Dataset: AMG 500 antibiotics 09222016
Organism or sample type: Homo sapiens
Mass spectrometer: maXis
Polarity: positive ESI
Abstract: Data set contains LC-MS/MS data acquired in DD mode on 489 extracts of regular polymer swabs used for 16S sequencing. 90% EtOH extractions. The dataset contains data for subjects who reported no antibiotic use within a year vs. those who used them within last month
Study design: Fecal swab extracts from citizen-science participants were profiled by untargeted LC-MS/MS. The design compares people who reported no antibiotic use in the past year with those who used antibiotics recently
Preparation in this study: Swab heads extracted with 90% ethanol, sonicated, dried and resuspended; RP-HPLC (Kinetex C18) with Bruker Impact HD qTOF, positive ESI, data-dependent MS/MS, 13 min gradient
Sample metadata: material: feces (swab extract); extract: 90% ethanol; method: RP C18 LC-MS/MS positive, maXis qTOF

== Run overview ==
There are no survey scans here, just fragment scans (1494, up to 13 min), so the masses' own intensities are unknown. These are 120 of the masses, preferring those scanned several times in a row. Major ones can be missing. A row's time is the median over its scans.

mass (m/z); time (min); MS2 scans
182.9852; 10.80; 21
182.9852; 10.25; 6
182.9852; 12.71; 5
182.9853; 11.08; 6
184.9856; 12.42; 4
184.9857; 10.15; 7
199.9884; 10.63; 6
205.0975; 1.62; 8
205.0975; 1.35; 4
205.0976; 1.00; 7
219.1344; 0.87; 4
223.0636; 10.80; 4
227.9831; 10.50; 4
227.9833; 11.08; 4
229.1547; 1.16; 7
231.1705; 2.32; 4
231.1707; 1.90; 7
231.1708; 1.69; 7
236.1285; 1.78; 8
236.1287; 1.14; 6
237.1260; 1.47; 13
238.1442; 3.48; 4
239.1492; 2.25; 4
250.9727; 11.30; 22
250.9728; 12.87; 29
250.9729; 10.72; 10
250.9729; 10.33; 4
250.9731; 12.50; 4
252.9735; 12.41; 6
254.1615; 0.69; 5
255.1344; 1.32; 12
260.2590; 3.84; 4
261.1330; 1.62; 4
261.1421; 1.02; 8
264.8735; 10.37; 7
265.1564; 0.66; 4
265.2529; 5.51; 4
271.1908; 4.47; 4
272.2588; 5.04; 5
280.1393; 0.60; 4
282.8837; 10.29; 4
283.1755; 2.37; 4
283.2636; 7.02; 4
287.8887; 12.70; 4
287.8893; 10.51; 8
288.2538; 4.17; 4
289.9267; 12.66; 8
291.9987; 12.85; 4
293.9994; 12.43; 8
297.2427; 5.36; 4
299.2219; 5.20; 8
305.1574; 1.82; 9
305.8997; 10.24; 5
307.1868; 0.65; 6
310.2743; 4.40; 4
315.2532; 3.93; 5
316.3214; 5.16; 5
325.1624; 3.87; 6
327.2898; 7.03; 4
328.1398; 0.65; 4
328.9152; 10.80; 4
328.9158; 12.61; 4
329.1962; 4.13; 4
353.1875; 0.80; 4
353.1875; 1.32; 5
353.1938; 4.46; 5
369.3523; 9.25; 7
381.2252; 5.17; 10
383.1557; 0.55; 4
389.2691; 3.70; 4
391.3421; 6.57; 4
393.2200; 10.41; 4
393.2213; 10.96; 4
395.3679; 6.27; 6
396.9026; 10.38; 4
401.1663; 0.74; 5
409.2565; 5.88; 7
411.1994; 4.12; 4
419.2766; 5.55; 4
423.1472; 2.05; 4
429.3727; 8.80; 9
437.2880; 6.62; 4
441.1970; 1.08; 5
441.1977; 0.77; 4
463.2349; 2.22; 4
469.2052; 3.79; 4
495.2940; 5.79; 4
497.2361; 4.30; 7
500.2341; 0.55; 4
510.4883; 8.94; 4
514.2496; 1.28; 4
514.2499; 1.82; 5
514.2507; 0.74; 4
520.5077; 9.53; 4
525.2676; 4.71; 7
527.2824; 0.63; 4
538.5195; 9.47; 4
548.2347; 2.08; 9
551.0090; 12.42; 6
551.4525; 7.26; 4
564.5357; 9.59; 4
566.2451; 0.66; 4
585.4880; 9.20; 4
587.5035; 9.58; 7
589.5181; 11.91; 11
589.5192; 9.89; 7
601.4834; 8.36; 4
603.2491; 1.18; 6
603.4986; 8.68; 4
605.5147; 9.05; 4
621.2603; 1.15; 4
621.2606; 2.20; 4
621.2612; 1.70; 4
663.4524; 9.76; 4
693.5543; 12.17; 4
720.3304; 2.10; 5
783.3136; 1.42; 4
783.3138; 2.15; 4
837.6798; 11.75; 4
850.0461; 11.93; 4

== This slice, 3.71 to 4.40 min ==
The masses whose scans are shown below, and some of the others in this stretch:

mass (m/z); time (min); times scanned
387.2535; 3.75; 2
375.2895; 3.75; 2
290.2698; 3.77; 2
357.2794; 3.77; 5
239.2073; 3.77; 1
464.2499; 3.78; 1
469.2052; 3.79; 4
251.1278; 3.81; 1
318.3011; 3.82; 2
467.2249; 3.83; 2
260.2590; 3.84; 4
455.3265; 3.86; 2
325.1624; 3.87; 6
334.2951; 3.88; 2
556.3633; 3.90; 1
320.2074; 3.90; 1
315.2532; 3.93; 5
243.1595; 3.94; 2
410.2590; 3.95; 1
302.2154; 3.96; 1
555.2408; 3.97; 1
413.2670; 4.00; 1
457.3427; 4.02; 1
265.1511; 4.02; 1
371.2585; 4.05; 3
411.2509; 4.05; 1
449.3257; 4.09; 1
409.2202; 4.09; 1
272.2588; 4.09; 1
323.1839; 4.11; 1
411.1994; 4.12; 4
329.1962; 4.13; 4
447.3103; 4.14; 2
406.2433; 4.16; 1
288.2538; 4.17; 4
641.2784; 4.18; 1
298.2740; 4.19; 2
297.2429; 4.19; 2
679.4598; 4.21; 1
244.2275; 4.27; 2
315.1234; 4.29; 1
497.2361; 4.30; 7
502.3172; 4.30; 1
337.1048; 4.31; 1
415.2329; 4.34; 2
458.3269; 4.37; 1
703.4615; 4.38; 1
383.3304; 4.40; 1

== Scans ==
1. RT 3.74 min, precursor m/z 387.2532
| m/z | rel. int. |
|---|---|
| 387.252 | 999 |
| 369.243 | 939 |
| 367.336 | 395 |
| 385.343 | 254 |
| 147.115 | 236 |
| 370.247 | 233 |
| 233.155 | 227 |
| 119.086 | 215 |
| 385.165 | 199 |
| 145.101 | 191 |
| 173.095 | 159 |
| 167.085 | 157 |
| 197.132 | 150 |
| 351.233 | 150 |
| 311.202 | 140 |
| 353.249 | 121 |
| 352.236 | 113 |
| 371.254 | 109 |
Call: C24H35O4+; most likely C24H34O4 as [M+H]+. No structure assigned.

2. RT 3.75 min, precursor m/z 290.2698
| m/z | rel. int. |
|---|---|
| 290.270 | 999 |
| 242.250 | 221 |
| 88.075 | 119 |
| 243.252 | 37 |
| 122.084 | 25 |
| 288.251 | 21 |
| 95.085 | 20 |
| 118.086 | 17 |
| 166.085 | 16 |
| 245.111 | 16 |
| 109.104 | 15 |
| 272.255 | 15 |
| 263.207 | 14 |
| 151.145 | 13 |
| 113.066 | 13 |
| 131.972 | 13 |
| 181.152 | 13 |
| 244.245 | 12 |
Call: Small ions: 118.086 C5H12NO2+, 88.075 C4H10NO+.

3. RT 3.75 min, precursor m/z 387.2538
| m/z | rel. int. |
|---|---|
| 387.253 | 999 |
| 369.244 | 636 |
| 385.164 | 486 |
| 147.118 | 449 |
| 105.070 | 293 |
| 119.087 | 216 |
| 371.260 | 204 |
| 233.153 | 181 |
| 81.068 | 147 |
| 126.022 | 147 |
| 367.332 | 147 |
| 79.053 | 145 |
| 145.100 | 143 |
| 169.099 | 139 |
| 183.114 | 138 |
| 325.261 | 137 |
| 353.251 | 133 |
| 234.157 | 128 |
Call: Best ion formula, uncertain: C24H35O4+.

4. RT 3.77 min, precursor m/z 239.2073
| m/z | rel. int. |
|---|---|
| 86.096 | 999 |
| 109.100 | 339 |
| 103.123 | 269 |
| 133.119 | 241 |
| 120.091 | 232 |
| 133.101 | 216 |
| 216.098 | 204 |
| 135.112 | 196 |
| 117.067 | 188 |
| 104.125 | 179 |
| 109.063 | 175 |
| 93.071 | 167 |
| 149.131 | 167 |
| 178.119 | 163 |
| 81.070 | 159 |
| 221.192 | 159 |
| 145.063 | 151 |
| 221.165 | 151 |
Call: Small ions: 135.112 C5H15N2O2+, 103.123 C5H15N2+.

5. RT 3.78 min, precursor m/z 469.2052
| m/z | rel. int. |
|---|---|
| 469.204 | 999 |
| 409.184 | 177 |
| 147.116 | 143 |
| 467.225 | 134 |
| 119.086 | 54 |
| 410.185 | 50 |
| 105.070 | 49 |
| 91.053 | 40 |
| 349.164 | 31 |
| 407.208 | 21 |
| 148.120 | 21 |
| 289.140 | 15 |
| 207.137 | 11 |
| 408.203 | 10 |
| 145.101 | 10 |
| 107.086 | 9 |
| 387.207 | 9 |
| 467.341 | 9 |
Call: C21H34NaO10+; most likely C21H34O10 as [M+Na]+. No structure assigned. This scan alone may not settle the call. (p = 0.87).
Peaks: m/z 105.070 C8H9+ | m/z 119.086 C9H11+ | m/z 145.101 C11H13+ | m/z 147.116 C11H15+ | m/z 207.137 C13H19O2+ | m/z 289.140 C15H22NaO4+ | m/z 349.164 C19H25O6+ | m/z 409.184 C21H29O8+ | m/z 469.204 C21H34NaO10+ (precursor)

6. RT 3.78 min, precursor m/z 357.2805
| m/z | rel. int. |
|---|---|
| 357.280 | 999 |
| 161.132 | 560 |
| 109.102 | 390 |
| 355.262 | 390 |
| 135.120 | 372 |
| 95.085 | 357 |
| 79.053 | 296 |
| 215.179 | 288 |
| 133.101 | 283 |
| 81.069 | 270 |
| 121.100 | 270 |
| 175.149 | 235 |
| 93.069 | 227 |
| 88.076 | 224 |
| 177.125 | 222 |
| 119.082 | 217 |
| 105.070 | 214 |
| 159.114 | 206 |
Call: Small ions: 105.070 C8H9+, 93.069 C7H9+.

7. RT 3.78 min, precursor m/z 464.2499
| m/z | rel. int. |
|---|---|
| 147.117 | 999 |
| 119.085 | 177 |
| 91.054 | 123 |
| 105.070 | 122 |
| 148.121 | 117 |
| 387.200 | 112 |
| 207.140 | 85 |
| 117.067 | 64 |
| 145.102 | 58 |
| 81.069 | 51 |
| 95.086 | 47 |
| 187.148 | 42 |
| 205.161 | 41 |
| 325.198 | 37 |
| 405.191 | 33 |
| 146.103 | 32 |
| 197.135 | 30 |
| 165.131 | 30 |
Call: Appears at about the same time as scan 5, and the two masses fit one molecule, C21H34O10, as [M+Na]+ there and [M+NH4]+ here. That would make the ion C21H38NO10+.
Peaks: m/z 81.069 C6H9+ | m/z 91.054 C7H7+ | m/z 105.070 C8H9+ | m/z 119.085 C9H11+ | m/z 147.117 C11H15+ | m/z 187.148 C14H19+ | m/z 387.200 C19H31O8+

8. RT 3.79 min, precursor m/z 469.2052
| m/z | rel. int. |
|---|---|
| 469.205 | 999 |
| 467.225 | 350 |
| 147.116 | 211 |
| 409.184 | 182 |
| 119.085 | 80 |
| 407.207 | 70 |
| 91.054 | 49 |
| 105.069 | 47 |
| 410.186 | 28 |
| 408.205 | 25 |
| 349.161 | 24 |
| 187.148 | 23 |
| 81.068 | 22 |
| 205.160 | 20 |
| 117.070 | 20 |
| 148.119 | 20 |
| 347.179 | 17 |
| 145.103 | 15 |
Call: C21H34NaO10+; most likely C21H34O10 as [M+Na]+. No structure assigned. This scan alone may not settle the call. (p = 0.87).
Peaks: m/z 91.054 C7H7+ | m/z 105.069 C8H9+ | m/z 117.070 C9H9+ | m/z 119.085 C9H11+ | m/z 147.116 C11H15+ | m/z 187.148 C14H19+ | m/z 349.161 C17H26NaO6+ | m/z 409.184 C21H29O8+ | m/z 469.205 C21H34NaO10+ (precursor)

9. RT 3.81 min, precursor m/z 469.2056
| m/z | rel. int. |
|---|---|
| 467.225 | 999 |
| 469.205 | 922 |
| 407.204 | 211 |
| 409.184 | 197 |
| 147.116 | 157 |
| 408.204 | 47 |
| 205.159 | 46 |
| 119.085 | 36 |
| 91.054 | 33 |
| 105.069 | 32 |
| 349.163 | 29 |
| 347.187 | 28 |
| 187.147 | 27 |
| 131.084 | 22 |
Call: The ion is C21H34NaO10+. This scan alone may not settle the call.

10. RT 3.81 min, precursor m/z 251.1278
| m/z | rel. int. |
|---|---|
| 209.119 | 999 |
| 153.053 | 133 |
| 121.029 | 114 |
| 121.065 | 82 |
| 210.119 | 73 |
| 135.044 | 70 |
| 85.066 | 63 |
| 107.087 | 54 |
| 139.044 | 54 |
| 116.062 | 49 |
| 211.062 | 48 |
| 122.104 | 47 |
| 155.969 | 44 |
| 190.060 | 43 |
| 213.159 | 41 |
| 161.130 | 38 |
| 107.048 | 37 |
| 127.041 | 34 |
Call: Best ion formula, uncertain: C14H19O4+.

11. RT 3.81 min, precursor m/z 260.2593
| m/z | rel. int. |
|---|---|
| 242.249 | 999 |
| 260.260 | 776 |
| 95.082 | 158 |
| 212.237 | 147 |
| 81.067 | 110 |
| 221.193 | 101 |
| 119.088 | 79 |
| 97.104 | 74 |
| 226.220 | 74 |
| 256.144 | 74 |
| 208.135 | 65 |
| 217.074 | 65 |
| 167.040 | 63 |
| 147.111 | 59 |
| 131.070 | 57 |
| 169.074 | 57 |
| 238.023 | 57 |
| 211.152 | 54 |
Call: Mass differences fit H2O to 242.249.

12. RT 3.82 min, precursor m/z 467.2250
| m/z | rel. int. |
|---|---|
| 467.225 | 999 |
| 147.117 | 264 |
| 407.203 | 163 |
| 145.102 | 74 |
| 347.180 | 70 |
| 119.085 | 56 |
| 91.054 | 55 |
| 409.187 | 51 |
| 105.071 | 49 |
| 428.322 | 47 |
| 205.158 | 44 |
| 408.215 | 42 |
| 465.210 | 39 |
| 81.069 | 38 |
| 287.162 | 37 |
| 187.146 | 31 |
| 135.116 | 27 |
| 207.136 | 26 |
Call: C22H36NaO9+; most likely C22H36O9 as [M+Na]+. No structure assigned. (p = 0.80).
Peaks: m/z 81.069 C6H9+ | m/z 91.054 C7H7+ | m/z 119.085 C9H11+ | m/z 135.116 C10H15+ | m/z 145.102 C11H13+ | m/z 147.117 C11H15+ | m/z 205.158 C14H21O+ | m/z 287.162 C16H24NaO3+ | m/z 407.203 C20H32NaO7+ | m/z 467.225 C22H36NaO9+ (precursor)

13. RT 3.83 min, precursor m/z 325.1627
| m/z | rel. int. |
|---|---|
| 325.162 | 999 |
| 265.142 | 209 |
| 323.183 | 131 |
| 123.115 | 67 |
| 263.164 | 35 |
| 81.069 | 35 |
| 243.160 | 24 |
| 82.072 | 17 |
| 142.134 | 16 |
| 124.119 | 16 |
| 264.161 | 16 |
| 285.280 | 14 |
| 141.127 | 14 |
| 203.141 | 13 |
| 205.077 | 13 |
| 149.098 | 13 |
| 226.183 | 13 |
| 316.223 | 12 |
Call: Best ion formula, uncertain: C15H26NaO6+. This scan alone may not settle the call.

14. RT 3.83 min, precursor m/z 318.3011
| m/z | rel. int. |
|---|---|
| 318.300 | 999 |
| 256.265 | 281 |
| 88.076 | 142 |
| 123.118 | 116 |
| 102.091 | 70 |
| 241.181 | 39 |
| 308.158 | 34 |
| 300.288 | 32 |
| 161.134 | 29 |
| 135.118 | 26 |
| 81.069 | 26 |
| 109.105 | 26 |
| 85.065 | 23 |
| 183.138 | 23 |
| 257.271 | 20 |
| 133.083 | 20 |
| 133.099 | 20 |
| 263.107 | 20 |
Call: The ion is C18H40NO3+. This scan alone may not settle the call.

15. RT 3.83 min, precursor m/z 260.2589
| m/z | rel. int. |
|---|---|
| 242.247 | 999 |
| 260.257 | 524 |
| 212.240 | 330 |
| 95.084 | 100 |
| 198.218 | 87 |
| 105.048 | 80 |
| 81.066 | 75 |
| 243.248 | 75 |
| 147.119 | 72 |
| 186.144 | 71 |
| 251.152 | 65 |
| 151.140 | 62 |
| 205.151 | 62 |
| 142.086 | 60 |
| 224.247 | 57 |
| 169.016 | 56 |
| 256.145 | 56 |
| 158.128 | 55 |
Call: Mass differences fit H2O to 242.247.

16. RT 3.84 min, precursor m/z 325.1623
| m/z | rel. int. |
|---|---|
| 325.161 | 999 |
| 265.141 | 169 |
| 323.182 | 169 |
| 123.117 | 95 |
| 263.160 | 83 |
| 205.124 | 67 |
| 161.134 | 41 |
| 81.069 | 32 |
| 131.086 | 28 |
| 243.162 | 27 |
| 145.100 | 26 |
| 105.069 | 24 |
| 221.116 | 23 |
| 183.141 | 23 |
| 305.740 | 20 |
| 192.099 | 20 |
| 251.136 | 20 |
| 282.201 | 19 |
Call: Best ion formula, uncertain: C15H26NaO6+. This scan alone may not settle the call.

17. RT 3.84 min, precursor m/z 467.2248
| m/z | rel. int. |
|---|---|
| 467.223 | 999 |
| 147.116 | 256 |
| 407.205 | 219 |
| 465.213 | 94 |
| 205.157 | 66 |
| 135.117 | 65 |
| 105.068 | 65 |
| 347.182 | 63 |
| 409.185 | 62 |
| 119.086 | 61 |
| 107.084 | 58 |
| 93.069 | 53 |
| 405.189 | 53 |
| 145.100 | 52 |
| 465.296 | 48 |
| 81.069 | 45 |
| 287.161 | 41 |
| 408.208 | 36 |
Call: Best ion formula, uncertain: C22H36NaO9+. This scan alone may not settle the call. (p = 0.78).
Peaks: m/z 81.069 C6H9+ | m/z 93.069 C7H9+ | m/z 107.084 C8H11+ | m/z 119.086 C9H11+ | m/z 135.117 C10H15+ | m/z 147.116 C11H15+ | m/z 287.161 C16H24NaO3+ | m/z 347.182 C18H28NaO5+ | m/z 407.205 C22H31O7+ | m/z 467.223 C22H36NaO9+ (precursor)

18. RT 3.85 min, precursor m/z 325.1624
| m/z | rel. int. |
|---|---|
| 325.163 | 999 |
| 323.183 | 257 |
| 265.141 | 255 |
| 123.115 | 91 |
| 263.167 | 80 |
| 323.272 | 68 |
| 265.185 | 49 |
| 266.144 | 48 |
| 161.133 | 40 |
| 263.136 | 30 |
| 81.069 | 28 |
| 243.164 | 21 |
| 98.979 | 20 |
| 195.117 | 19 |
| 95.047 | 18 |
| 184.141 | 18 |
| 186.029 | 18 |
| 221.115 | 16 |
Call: Best ion formula, uncertain: C15H26NaO6+. This scan alone may not settle the call.

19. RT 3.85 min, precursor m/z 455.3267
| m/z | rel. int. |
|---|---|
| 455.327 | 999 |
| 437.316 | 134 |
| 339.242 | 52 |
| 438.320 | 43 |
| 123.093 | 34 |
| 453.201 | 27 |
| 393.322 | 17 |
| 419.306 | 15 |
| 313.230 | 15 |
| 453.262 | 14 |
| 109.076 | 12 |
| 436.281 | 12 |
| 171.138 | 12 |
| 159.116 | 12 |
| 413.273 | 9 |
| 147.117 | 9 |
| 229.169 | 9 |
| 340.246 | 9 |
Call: Mass differences fit H2O to 437.316. Small ions: 159.116 C12H15+, 147.117 C11H15+.

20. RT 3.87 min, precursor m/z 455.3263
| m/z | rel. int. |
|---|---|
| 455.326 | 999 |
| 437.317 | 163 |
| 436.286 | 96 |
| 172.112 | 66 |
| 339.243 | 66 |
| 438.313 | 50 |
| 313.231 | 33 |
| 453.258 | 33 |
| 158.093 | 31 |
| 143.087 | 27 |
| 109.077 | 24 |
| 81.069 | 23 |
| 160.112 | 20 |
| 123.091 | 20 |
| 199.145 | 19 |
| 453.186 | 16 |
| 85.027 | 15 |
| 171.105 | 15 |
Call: Small ions: 172.112 C12H14N+, 123.091 C7H11N2+, 81.069 C6H9+.

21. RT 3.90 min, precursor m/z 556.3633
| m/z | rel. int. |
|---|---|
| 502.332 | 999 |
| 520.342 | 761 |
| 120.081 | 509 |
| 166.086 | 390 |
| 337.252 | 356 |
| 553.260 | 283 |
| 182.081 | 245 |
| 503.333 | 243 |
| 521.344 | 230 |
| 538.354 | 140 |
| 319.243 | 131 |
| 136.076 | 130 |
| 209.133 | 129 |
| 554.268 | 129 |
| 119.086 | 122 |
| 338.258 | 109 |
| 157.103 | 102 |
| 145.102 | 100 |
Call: The ion is C33H50NO6+.

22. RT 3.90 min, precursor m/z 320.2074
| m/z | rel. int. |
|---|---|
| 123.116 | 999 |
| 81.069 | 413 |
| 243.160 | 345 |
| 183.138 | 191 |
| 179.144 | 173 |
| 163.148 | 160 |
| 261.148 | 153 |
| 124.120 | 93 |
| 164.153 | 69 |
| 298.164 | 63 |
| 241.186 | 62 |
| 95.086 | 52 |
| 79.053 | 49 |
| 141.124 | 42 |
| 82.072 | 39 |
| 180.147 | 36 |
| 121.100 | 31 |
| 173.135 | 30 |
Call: C15H30NO6+; most likely C15H26O6 as [M+NH4]+. No structure assigned. This scan alone may not settle the call. (p = 0.87).
Peaks: m/z 79.053 C6H7+ | m/z 81.069 C6H9+ | m/z 95.086 C7H11+ | m/z 123.116 C9H15+ | m/z 163.148 C12H19+ | m/z 183.138 C11H19O2+

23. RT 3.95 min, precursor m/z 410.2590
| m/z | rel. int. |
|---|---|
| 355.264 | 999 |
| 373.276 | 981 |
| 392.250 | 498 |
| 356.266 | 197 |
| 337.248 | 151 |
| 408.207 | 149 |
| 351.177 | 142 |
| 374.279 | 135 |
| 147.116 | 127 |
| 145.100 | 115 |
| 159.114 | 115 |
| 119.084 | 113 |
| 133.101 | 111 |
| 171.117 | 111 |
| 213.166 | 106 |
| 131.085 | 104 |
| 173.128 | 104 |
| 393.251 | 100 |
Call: Small ions: 173.128 C8H17N2O2+, 147.116 C11H15+, 133.101 C10H13+, 131.085 C10H11+.

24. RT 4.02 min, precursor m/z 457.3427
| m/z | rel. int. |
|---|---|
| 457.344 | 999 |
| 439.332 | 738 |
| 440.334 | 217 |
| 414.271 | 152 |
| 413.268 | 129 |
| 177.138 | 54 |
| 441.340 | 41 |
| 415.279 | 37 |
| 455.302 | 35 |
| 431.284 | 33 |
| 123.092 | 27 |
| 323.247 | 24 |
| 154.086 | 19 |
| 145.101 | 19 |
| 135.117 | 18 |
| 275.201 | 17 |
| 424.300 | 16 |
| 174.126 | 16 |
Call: Best ion formula, uncertain: C28H45N2O3+. (p = 0.57).
Peaks: m/z 177.138 C11H17N2+ | m/z 439.332 C28H43N2O2+ | m/z 457.344 C28H45N2O3+ (precursor)

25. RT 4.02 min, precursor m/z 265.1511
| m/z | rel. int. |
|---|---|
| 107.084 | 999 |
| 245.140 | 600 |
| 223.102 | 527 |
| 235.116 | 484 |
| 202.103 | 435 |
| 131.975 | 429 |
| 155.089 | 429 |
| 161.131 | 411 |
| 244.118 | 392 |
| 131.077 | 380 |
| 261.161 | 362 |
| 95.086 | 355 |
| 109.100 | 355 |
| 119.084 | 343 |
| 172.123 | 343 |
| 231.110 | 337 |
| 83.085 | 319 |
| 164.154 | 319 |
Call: Small ions: 95.086 C7H11+, 83.085 C6H11+.

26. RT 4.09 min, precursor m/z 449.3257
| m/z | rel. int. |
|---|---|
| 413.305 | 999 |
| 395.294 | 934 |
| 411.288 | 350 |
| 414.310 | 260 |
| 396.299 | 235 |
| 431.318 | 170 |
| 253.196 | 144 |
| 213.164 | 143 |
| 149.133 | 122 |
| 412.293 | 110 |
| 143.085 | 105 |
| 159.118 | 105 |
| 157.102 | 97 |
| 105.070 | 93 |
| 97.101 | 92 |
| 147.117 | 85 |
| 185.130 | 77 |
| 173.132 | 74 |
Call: The ion is C27H45O5+.

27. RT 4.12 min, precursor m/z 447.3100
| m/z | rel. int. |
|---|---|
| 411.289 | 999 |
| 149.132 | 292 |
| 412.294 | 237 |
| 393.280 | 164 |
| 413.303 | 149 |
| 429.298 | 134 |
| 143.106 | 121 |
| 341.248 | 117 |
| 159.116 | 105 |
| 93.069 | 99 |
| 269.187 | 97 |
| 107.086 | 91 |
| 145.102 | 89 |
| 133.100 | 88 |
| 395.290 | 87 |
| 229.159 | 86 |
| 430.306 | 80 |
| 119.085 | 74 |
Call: Best ion formula, uncertain: C27H43O5+. (p = 0.83).
Peaks: m/z 93.069 C7H9+ | m/z 107.086 C8H11+ | m/z 119.085 C9H11+ | m/z 143.106 C8H15O2+ | m/z 149.132 C11H17+ | m/z 159.116 C12H15+ | m/z 229.159 C16H21O+ | m/z 341.248 C23H33O2+ | m/z 411.289 C27H39O3+ | m/z 429.298 C27H41O4+

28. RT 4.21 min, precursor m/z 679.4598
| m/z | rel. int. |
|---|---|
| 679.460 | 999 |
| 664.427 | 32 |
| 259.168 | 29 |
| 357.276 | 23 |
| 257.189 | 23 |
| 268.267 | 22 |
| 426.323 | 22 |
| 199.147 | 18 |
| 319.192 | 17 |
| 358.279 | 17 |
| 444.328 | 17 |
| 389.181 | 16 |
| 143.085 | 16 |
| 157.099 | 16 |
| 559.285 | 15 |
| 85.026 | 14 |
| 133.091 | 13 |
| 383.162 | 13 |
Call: Best ion formula, uncertain: C33H68NaO12+. This ion alone may not settle the call.

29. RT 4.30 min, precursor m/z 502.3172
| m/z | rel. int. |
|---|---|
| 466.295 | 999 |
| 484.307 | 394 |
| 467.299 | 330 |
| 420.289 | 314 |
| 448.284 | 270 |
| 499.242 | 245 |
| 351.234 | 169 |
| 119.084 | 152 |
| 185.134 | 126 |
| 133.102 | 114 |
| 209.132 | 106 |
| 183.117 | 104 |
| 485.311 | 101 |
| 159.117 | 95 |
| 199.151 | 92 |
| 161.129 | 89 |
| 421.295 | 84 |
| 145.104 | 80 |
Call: Best ion formula, uncertain: C29H44NO6+. (p = 0.76).
Peaks: m/z 159.117 C12H15+ | m/z 183.117 C14H15+ | m/z 209.132 C16H17+ | m/z 420.289 C28H38NO2+ | m/z 448.284 C29H38NO3+ | m/z 466.295 C29H40NO4+

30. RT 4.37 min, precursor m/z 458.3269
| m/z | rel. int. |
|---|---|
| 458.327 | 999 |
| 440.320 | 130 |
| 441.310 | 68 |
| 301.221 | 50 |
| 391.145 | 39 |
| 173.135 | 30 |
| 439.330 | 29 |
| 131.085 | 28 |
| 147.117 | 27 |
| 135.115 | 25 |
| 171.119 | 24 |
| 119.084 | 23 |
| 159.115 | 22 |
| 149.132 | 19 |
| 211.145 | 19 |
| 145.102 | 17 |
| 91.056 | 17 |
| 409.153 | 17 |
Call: Best ion formula, uncertain: C28H44NO4+.

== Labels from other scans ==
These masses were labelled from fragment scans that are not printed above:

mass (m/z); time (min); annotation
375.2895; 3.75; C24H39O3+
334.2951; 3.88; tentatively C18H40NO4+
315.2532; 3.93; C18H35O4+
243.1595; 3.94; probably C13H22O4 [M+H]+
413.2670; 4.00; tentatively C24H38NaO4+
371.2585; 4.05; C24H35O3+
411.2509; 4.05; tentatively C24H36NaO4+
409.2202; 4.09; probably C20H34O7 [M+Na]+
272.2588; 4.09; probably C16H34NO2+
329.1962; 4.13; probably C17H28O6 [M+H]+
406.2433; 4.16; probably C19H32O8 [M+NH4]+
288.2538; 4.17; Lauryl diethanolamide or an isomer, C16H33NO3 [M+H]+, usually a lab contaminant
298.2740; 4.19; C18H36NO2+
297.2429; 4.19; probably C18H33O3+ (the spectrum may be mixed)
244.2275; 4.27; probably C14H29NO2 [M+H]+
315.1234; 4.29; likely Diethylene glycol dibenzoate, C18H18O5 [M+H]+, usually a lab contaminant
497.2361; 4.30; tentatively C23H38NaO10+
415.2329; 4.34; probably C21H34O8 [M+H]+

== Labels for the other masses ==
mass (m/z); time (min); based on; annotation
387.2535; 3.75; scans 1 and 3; probably C24H34O4 [M+H]+
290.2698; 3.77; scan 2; not assigned
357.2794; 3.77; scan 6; not assigned
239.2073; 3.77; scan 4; not assigned
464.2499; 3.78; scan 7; probably C21H34O10 [M+NH4]+
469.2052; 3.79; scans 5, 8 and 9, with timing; probably [M+Na]+ of the molecule that gives 464.2499 (C21H34O10)
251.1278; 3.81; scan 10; tentatively C14H19O4+
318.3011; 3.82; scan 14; probably C18H40NO3+
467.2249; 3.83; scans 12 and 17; probably C22H36O9 [M+Na]+
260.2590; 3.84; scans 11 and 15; not assigned
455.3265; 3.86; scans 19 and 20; not assigned
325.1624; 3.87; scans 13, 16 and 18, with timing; probably [M+Na]+ of the molecule that gives 320.2074 (C15H26O6)
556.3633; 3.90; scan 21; probably C33H50NO6+
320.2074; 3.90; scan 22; probably C15H26O6 [M+NH4]+
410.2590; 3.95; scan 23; not assigned
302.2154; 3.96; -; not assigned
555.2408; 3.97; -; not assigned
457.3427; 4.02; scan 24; tentatively C28H45N2O3+
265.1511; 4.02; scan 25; not assigned
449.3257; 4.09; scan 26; probably C27H45O5+
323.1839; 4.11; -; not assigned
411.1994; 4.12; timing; probably [M+Na]+ of the molecule that gives 406.2433 (C19H32O8)
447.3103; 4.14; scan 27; tentatively C27H43O5+
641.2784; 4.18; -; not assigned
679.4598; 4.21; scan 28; tentatively C33H68NaO12+
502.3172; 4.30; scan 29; tentatively C29H44NO6+
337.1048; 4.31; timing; probably [M+Na]+ of the molecule that gives 315.1234 (likely Diethylene glycol dibenzoate), usually a lab contaminant
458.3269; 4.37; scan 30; tentatively C28H44NO4+
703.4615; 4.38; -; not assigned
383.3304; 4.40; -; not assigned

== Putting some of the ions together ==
- At 3.78 min, 2 masses probably come from one molecule, C21H34O10: 464.2499 [M+NH4]+ and 469.2052 [M+Na]+.
- At 3.90 min, 2 masses probably come from one molecule, C15H26O6: 320.2074 [M+NH4]+ and 325.1624 [M+Na]+.
- At 4.16 min, 2 masses probably come from one molecule, C19H32O8: 406.2433 [M+NH4]+ and 411.1994 [M+Na]+.
- At 4.29 min, 2 masses probably come from one molecule, likely Diethylene glycol dibenzoate (C18H18O5), usually a lab contaminant: 315.1234 [M+H]+ and 337.1048 [M+Na]+.